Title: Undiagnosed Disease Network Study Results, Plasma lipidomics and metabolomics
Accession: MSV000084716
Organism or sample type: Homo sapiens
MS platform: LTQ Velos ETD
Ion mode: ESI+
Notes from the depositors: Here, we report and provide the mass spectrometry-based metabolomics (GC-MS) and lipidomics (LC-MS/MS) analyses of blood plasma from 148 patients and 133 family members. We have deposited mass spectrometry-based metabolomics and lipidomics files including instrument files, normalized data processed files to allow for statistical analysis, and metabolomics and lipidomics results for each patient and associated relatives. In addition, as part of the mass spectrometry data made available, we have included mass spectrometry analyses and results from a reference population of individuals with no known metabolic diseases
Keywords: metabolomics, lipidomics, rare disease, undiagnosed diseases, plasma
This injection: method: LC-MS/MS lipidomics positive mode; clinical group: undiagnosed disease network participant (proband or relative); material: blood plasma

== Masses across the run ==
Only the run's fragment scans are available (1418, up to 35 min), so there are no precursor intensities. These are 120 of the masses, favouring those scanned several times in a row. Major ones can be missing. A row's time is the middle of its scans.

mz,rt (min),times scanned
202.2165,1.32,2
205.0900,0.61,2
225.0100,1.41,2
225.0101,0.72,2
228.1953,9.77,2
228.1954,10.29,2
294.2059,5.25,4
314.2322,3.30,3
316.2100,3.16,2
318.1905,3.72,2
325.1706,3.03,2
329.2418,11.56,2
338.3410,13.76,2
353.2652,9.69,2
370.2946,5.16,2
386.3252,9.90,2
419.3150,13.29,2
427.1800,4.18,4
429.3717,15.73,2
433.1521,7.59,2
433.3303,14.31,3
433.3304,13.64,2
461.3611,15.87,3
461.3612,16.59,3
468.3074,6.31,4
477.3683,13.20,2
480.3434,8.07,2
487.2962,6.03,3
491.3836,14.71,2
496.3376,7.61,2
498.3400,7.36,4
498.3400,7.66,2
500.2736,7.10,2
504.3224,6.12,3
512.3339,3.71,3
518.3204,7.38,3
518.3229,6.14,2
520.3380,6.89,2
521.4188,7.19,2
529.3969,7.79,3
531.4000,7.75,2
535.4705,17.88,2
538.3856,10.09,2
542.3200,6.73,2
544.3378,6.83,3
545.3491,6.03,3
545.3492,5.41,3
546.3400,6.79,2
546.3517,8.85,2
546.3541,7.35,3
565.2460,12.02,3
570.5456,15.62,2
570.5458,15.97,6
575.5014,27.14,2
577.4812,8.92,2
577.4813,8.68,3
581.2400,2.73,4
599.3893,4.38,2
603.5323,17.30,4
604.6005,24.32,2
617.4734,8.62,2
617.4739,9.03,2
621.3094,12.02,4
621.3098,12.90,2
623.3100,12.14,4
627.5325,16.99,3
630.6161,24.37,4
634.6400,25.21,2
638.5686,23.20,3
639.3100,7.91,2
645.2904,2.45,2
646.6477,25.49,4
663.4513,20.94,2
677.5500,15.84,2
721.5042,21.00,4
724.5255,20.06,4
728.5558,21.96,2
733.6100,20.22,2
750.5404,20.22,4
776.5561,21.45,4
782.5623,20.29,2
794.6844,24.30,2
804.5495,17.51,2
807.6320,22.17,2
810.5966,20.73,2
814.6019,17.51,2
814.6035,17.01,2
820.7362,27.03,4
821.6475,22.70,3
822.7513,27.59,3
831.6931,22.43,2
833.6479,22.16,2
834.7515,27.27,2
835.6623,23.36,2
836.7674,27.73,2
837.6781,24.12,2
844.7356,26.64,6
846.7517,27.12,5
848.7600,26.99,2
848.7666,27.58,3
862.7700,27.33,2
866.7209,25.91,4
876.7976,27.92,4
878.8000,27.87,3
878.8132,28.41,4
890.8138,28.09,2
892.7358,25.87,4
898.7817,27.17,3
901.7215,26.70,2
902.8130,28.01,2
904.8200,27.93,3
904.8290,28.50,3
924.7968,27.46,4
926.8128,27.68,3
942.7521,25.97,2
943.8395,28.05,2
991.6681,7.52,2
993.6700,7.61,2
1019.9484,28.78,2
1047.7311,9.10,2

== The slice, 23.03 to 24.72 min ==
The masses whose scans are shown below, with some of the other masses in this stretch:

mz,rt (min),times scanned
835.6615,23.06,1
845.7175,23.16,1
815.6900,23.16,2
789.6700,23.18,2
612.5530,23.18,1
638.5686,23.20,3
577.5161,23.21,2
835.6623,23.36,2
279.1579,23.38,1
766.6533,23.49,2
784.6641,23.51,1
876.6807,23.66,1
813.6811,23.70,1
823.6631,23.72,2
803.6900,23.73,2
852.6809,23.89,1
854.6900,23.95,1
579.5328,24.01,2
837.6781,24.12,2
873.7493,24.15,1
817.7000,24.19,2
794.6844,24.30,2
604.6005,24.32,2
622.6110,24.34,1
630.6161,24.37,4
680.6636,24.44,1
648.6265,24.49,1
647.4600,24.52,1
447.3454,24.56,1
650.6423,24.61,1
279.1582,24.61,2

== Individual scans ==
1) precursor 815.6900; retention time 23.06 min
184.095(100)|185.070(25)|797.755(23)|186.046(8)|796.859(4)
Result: Best ion formula, uncertain: C47H94N2O6P+. The selected precursor is its M+2 isotope peak.

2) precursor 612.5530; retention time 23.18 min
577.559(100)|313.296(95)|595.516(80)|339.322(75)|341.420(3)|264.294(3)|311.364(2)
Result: The ion is C37H74NO5+. This scan alone may not settle the call.

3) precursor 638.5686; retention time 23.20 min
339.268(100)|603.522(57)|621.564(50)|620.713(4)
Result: Best ion formula, uncertain: C39H76NO5+.

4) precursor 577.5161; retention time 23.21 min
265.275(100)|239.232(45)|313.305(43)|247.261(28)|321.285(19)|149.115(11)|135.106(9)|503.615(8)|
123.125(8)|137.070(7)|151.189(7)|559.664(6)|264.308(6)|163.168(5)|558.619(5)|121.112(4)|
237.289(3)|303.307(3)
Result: Best ion formula, uncertain: C37H69O4+. This scan alone may not settle the call. Much of the strong signal is not assigned to this ion.

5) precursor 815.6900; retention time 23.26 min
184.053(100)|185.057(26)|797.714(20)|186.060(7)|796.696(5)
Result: Best ion formula, uncertain: C47H94N2O6P+. The selected precursor is its M+2 isotope peak.

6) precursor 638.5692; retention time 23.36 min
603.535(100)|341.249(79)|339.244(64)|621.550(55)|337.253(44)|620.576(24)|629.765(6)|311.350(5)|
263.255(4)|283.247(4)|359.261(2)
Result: Ion C39H76NO5+, likely [M+NH4]+ of C39H72O5; structure open.

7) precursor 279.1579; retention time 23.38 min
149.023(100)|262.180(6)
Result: Ion C16H23O4+, likely [M+H]+ of C16H22O4; structure open. Estimated probability 0.77. Class: Benzene and substituted derivatives.
Structure candidates for C16H22O4 [M+H]+, most likely first: Dibutyl phthalate, CCCCOC(=O)c1ccccc1C(=O)OCCCC 27%; Diisobutyl phthalate, CC(C)COC(=O)c1ccccc1C(=O)OCC(C)C 7%; Octyl hydrogen phthalate, CCCCCCCCOC(=O)c1ccccc1C(=O)O 6%; other 60%
Peaks: 149.023 = C8H5O3+

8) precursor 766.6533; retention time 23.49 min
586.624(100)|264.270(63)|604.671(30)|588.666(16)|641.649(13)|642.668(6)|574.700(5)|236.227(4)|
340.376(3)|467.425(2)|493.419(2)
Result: The ion is C46H88NO7+. This scan alone may not settle the call.

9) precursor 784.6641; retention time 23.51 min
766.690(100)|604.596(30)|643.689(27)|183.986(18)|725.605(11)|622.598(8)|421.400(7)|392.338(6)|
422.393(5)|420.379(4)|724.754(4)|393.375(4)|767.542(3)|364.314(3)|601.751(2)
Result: Best ion formula, uncertain: C46H90NO8+. Much of the strong signal is not assigned to this ion.

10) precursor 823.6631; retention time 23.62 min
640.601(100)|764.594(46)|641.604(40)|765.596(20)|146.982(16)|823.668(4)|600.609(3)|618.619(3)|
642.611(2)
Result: Ion C46H93N2NaO6P+, likely [M+Na]+ of C46H93N2O6P; structure open. Estimated probability 0.98.
Peaks: 146.982 = C2H5NaO4P+; 764.594 = C43H84NNaO6P+; 823.668 = C46H93N2NaO6P+ precursor

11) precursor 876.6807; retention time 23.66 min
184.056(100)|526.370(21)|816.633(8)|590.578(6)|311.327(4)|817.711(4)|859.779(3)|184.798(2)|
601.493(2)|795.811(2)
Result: Best ion formula, uncertain: C52H95NO7P+. This scan alone may not settle the call. Much of the strong signal is not assigned to this ion.

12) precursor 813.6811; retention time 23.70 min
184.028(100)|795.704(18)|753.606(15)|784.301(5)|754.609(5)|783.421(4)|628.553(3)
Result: Likely the lipid SM 42:2;O2 (C47H93N2O6P, [M+H]+). This scan alone may not settle the call. Estimated probability 0.79.
Peaks: 184.028 = C8H9O3P+•; 753.606 = C44H84NO6P+•

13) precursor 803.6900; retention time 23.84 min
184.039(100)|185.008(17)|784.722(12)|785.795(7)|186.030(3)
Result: Best ion formula, uncertain: C46H94N2O6P+. The selected precursor is its M+2 isotope peak.

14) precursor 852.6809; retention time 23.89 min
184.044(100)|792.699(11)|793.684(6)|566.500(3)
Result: Likely the lipid PC O-42:4 (C50H94NO7P, [M+H]+). This scan alone may not settle the call. Estimated probability 0.75.
Peaks: 793.684 = C49H94O5P+

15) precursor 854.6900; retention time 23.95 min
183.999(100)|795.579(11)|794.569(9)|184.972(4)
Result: Best ion formula, uncertain: C50H95NO7P+. The selected precursor is its M+2 isotope peak.

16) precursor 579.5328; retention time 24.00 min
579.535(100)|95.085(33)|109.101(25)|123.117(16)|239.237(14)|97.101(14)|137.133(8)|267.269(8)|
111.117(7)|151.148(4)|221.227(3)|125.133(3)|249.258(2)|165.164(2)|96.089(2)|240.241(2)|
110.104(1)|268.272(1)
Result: Best ion formula, uncertain: C37H71O4+.
Peaks: 95.085 = C7H11+; 97.101 = C7H13+; 109.101 = C8H13+; 111.117 = C8H15+; 123.117 = C9H15+; 125.133 = C9H17+; 137.133 = C10H17+; 151.148 = C11H19+; 165.164 = C12H21+; 221.227 = C16H29+; 239.237 = C16H31O+; 249.258 = C18H33+; 267.269 = C18H35O+; 579.535 = C37H71O4+ precursor

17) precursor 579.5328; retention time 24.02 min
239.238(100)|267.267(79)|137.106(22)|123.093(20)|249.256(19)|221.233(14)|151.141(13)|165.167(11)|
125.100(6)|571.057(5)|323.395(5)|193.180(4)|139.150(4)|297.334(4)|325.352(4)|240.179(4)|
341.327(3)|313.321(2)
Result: The ion is C37H71O4+. This scan alone may not settle the call.

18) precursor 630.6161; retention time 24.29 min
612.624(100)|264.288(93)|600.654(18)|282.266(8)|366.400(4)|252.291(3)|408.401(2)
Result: The ion is C42H80NO2+. This scan alone may not settle the call. Much of the strong signal is not assigned to this ion.

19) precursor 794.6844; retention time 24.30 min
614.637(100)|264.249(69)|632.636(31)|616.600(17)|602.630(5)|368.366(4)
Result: Likely the lipid HexCer 42:1;O2 (C48H93NO8, [M+H-H2O]+). Estimated probability 0.84.
Peaks: 616.600 = C41H78NO2+; 632.636 = C42H82NO2+

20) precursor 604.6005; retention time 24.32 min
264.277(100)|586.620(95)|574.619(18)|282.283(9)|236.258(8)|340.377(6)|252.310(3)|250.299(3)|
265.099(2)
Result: The ion is C40H78NO2+. This scan alone may not settle the call. Much of the strong signal is not assigned to this ion.

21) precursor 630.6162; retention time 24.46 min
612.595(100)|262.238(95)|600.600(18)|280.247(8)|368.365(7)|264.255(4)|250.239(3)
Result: Best ion formula, uncertain: C42H80NO2+. This scan alone may not settle the call. Much of the strong signal is not assigned to this ion.

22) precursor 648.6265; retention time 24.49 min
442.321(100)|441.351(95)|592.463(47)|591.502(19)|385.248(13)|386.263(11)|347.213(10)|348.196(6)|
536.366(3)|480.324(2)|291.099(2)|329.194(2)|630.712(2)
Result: The ion is C42H82NO3+. This scan alone may not settle the call.

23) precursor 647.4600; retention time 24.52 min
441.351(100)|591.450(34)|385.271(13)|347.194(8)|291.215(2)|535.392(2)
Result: [M+H]+ of C42H63O3P; best candidate, uncertain: Irgafos 168, CC(C)(C)c1ccc(OP(Oc2ccc(C(C)(C)C)cc2C(C)(C)C)Oc2ccc(C(C)(C)C)cc2C(C)(C)C)c(C(C)(C)C)c1. This scan alone may not settle the call. Estimated probability 0.65.
Structure candidates for C42H63O3P [M+H]+, most likely first: Irgafos 168, CC(C)(C)c1ccc(OP(Oc2ccc(C(C)(C)C)cc2C(C)(C)C)Oc2ccc(C(C)(C)C)cc2C(C)(C)C)c(C(C)(C)C)c1 65%; tris(2,5-dibutylphenyl) phosphite, CCCCc1ccc(CCCC)c(OP(Oc2cc(CCCC)ccc2CCCC)Oc2cc(CCCC)ccc2CCCC)c1 3%; other 32%

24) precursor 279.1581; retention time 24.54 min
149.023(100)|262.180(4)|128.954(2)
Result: Ion C16H23O4+, likely [M+H]+ of C16H22O4; structure open. Estimated probability 0.98. Class: Benzene and substituted derivatives.
Peaks: 149.023 = C8H5O3+

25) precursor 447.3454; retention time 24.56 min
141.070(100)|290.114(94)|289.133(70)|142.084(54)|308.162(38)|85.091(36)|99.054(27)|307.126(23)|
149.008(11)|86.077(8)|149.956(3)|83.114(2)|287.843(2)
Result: Best ion formula, uncertain: C28H47O4+. Much of the strong signal is not assigned to this ion.

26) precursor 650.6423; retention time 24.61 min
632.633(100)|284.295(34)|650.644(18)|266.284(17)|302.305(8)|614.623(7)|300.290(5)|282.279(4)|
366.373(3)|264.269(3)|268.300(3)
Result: A weak lead: Cer 42:1;O2, C42H83NO3, [M+H]+. Estimated probability 0.67.
Peaks: 266.284 = C18H36N+; 284.295 = C18H38NO+; 300.290 = C18H38NO2+; 302.305 = C18H40NO2+; 614.623 = C42H80NO+; 632.633 = C42H82NO2+; 650.644 = C42H84NO3+ precursor

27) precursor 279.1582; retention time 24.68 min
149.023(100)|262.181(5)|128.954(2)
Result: Ion C16H23O4+, likely [M+H]+ of C16H22O4; structure open. Estimated probability 0.98.
Peaks: 149.023 = C8H5O3+

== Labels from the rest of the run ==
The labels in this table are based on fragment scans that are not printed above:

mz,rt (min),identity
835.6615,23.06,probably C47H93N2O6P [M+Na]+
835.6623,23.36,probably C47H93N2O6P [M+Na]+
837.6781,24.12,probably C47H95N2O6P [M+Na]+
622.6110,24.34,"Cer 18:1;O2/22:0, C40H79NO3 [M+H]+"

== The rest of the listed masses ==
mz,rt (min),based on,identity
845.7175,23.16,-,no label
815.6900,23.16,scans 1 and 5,perhaps an isotope peak of C47H94N2O6P+
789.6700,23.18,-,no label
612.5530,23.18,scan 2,probably C37H74NO5+
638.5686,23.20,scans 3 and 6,probably C39H72O5 [M+NH4]+
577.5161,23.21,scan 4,tentatively C37H69O4+ (the spectrum may be mixed)
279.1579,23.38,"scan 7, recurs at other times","probably C16H22O4 [M+H]+ (perhaps background, or a peak's tail)"
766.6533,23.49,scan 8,probably C46H88NO7+
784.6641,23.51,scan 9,tentatively C46H90NO8+ (the spectrum may be mixed)
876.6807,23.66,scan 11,tentatively C52H95NO7P+ (the spectrum may be mixed)
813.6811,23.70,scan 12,"likely SM 42:2;O2, C47H93N2O6P [M+H]+"
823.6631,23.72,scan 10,probably C46H93N2O6P [M+Na]+
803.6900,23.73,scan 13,perhaps an isotope peak of C46H94N2O6P+
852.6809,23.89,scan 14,"likely PC O-42:4, C50H94NO7P [M+H]+"
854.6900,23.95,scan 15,perhaps an isotope peak of C50H95NO7P+
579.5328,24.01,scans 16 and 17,tentatively C37H71O4+
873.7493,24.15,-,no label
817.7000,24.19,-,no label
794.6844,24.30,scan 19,"likely HexCer 42:1;O2, C48H93NO8 [M+H-H2O]+"
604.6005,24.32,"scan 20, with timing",probably [M+H-H2O]+ of the molecule that gives 622.6110 (Cer 18:1;O2/22:0)
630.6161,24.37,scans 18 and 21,probably C42H80NO2+ (the spectrum may be mixed)
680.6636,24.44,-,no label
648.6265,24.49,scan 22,probably C42H82NO3+
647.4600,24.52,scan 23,"tentatively Irgafos 168, C42H63O3P [M+H]+, usually a lab contaminant"
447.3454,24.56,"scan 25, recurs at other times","tentatively C28H47O4+ (the spectrum may be mixed) (perhaps background, or a peak's tail)"
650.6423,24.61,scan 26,"tentatively Cer 42:1;O2, C42H83NO3 [M+H]+"
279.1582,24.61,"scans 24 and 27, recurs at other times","probably C16H22O4 [M+H]+ (perhaps background, or a peak's tail)"

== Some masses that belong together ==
- At 24.34 min, 2 masses probably come from one molecule, Cer 18:1;O2/22:0 (C40H79NO3): 622.6110 [M+H]+ and 604.6005 [M+H-H2O]+.